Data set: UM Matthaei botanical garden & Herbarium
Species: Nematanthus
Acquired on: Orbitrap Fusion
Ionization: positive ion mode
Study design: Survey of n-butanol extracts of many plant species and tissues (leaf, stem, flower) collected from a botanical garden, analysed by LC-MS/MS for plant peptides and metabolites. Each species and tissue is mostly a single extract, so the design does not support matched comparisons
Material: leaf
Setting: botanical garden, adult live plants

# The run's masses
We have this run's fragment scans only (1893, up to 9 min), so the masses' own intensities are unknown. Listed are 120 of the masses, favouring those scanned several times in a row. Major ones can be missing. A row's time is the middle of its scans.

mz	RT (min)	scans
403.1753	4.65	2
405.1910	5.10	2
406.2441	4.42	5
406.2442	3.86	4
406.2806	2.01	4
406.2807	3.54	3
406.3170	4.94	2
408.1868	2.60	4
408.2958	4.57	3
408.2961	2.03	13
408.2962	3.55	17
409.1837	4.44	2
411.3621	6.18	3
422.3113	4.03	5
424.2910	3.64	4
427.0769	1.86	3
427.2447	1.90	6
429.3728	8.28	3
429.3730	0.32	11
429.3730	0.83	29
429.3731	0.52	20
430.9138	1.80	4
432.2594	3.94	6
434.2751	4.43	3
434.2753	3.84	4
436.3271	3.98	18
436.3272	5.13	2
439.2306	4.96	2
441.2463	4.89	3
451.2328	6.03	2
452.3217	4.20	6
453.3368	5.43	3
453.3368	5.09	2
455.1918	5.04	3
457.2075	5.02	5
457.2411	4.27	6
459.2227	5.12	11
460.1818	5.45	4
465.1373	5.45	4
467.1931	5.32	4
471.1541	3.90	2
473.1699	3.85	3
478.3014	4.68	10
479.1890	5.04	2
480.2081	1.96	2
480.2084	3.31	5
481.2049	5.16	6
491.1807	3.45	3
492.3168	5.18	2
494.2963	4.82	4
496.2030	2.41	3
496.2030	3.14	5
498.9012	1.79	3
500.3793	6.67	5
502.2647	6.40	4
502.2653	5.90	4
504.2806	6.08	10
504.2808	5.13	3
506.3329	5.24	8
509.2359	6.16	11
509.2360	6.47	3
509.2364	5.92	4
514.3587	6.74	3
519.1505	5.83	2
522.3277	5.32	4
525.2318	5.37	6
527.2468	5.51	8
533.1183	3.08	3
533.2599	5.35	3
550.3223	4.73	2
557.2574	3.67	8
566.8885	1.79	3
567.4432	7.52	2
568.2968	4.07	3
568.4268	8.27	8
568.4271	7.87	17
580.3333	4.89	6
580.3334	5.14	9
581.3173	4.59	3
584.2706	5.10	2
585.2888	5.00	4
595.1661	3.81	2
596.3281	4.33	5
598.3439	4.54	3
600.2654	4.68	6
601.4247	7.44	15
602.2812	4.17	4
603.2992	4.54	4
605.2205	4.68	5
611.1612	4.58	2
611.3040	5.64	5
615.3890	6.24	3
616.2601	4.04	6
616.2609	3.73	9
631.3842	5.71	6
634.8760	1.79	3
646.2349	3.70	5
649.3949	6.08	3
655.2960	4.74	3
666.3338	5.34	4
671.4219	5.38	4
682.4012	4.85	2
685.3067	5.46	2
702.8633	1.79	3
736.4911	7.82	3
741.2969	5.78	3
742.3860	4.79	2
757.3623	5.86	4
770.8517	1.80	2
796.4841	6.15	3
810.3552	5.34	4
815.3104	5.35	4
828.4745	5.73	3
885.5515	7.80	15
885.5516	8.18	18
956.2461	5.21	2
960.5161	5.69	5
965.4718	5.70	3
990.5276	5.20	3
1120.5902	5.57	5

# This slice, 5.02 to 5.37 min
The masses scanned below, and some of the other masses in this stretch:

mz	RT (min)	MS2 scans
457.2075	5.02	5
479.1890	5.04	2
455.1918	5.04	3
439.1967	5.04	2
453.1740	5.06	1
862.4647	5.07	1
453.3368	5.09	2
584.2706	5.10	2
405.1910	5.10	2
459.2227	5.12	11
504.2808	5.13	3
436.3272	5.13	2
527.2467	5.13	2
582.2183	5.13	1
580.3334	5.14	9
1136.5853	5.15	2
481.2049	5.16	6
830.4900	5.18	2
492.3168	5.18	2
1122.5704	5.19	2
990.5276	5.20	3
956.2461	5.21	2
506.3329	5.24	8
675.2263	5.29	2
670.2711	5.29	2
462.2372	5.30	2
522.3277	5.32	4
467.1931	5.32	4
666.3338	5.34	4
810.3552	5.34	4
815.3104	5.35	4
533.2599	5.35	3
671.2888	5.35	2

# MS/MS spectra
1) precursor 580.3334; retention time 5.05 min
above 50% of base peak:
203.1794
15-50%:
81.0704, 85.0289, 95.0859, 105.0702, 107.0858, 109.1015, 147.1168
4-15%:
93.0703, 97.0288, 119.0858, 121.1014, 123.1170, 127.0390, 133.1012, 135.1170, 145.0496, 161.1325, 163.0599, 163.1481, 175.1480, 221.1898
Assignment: C27H50NO12+; most likely C27H46O12 as [M+NH4]+. No structure assigned. Class: Prenol lipids.

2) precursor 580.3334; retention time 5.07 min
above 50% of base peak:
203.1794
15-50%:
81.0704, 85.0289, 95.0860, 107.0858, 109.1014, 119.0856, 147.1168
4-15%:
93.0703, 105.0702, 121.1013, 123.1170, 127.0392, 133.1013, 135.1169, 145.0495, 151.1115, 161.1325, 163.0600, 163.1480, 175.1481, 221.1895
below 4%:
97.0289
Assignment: C27H50NO12+; most likely C27H46O12 as [M+NH4]+. No structure assigned. Class: Prenol lipids.

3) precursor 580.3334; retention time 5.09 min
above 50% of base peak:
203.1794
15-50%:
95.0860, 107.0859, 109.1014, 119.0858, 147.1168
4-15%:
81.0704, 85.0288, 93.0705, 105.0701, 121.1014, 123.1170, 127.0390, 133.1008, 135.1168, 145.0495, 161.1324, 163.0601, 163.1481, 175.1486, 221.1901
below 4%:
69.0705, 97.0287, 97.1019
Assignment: C27H50NO12+; most likely C27H46O12 as [M+NH4]+. No structure assigned. Class: Prenol lipids.

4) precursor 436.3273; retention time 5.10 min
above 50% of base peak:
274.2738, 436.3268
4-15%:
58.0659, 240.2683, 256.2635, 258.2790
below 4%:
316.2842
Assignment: Composition C22H46NO7+; not identified further. Class: Fatty Acyls.

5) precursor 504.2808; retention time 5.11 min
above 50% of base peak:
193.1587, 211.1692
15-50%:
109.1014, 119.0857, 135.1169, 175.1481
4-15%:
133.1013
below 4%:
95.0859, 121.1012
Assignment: C24H42NO10+; most likely C24H38O10 as [M+NH4]+. No structure assigned. Class: Fatty Acyls.

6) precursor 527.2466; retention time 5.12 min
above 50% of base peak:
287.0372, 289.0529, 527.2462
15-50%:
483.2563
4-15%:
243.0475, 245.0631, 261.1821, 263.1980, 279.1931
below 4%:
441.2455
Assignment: C24H40NaO11+; most likely C24H40O11 as [M+Na]+. No structure assigned.

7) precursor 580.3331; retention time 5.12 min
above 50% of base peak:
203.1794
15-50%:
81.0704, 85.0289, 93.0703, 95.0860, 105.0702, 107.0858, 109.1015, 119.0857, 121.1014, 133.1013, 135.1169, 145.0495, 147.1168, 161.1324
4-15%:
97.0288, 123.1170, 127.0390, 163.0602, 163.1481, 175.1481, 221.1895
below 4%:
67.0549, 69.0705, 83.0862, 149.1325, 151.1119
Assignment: C27H50NO12+; most likely C27H46O12 as [M+NH4]+. No structure assigned.

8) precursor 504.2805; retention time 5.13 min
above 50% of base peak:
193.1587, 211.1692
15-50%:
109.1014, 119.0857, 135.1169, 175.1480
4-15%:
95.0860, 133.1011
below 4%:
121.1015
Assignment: C24H42NO10+; most likely C24H38O10 as [M+NH4]+. No structure assigned. Class: Fatty Acyls.

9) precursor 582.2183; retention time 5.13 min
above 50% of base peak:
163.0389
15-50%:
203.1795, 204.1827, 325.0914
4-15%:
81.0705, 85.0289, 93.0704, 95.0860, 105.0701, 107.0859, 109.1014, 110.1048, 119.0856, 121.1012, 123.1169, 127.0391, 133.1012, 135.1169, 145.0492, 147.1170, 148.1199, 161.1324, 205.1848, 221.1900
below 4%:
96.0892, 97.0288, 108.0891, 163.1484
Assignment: Tentative composition C27H36NO13+.

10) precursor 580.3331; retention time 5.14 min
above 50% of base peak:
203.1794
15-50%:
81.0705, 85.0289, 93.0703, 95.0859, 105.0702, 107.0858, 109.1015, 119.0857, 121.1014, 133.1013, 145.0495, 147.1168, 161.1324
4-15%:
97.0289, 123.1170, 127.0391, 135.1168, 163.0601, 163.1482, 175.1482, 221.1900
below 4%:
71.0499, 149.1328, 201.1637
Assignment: C27H50NO12+; most likely C27H46O12 as [M+NH4]+. No structure assigned. Class: Prenol lipids.

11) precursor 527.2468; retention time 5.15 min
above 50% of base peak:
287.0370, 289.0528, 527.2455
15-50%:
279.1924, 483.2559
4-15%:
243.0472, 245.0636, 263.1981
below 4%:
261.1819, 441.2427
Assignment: C24H40NaO11+; most likely C24H40O11 as [M+Na]+. No structure assigned.

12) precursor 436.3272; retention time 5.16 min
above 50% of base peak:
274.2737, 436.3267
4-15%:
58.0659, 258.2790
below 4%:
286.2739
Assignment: C22H46NO7+; most likely C22H45NO7 as [M+H]+. No structure assigned.

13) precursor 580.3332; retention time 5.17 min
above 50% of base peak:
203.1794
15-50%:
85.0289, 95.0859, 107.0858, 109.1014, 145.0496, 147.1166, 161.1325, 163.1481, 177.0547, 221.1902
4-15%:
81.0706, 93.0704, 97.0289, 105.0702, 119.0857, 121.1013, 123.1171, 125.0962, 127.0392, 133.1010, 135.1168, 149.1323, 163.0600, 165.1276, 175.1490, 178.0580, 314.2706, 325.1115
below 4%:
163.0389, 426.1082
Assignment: C27H50NO12+; most likely C27H46O12 as [M+NH4]+. No structure assigned.

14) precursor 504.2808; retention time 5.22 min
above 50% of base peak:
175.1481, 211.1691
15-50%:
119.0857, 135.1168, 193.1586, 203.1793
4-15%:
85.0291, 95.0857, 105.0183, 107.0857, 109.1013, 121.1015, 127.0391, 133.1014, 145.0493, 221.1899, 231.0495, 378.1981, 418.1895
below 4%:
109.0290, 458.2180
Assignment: C24H42NO10+; most likely C24H38O10 as [M+NH4]+. No structure assigned.

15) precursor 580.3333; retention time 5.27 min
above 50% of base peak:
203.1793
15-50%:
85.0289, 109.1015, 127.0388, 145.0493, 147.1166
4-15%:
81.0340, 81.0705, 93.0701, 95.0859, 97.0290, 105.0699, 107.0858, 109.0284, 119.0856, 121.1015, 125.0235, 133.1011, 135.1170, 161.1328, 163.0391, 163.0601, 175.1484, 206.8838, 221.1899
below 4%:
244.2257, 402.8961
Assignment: C27H50NO12+; most likely C27H46O12 as [M+NH4]+. No structure assigned.

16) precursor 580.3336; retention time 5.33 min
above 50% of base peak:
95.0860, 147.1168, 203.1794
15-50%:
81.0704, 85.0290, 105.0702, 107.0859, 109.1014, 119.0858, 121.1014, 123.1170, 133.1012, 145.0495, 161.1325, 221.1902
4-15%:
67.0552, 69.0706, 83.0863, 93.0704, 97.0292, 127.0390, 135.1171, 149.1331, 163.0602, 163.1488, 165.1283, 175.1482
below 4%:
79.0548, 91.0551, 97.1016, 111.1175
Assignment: C27H50NO12+; most likely C27H46O12 as [M+NH4]+. No structure assigned. Class: Prenol lipids.

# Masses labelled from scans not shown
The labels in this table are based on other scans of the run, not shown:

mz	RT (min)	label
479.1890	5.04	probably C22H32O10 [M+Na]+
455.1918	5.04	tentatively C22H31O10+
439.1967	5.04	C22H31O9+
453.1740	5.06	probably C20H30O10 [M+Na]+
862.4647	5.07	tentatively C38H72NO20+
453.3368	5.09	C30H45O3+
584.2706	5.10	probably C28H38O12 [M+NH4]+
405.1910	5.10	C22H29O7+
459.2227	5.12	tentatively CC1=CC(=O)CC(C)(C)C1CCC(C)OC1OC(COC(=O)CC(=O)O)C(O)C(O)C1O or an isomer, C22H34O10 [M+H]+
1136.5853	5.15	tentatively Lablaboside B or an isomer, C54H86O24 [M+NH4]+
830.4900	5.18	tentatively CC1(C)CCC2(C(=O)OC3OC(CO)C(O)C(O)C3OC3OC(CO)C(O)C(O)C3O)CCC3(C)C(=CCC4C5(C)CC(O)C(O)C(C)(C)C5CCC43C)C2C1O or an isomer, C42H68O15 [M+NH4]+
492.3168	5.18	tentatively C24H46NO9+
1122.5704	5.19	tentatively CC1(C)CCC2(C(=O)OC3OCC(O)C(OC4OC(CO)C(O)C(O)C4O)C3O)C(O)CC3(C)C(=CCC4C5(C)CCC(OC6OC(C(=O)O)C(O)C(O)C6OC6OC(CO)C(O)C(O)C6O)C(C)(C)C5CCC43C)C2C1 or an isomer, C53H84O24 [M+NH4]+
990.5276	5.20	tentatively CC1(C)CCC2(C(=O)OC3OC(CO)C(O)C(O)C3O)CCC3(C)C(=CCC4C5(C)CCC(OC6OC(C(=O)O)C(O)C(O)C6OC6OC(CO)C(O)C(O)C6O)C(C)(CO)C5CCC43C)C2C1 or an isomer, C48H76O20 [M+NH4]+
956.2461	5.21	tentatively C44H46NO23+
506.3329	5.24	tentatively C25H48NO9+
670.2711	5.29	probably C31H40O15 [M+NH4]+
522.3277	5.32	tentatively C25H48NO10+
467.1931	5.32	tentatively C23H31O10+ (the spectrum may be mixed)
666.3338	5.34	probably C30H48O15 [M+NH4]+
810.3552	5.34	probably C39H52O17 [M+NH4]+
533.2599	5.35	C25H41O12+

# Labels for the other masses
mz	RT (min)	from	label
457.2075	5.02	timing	probably [M+H]+ of the molecule that gives 479.1890 (C22H32O10)
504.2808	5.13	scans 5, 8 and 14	probably C24H38O10 [M+NH4]+
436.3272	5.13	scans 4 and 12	probably C22H45NO7 [M+H]+
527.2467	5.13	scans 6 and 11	probably C24H40O11 [M+Na]+
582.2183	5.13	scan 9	tentatively C27H36NO13+
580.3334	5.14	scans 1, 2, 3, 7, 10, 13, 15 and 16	probably C27H46O12 [M+NH4]+
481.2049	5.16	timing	probably [M+Na]+ of the molecule that gives 459.2227 (C22H34O10)
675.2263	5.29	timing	probably [M+Na]+ of the molecule that gives 670.2711 (C31H40O15)
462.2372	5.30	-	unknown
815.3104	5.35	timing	probably [M+Na]+ of the molecule that gives 810.3552 (C39H52O17)
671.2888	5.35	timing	probably [M+Na]+ of the molecule that gives 666.3338 (C30H48O15)

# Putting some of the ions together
- At 5.04 min, 2 masses probably come from one molecule, C22H32O10: 479.1890 [M+Na]+ and 457.2075 [M+H]+.
- At 5.12 min, 2 masses probably come from one molecule, tentatively CC1=CC(=O)CC(C)(C)C1CCC(C)OC1OC(COC(=O)CC(=O)O)C(O)C(O)C1O or an isomer (C22H34O10): 459.2227 [M+H]+ and 481.2049 [M+Na]+.
- At 5.29 min, 2 masses probably come from one molecule, C31H40O15: 670.2711 [M+NH4]+ and 675.2263 [M+Na]+.
- At 5.34 min, 2 masses probably come from one molecule, C30H48O15: 666.3338 [M+NH4]+ and 671.2888 [M+Na]+.
- At 5.34 min, 2 masses probably come from one molecule, C39H52O17: 810.3552 [M+NH4]+ and 815.3104 [M+Na]+.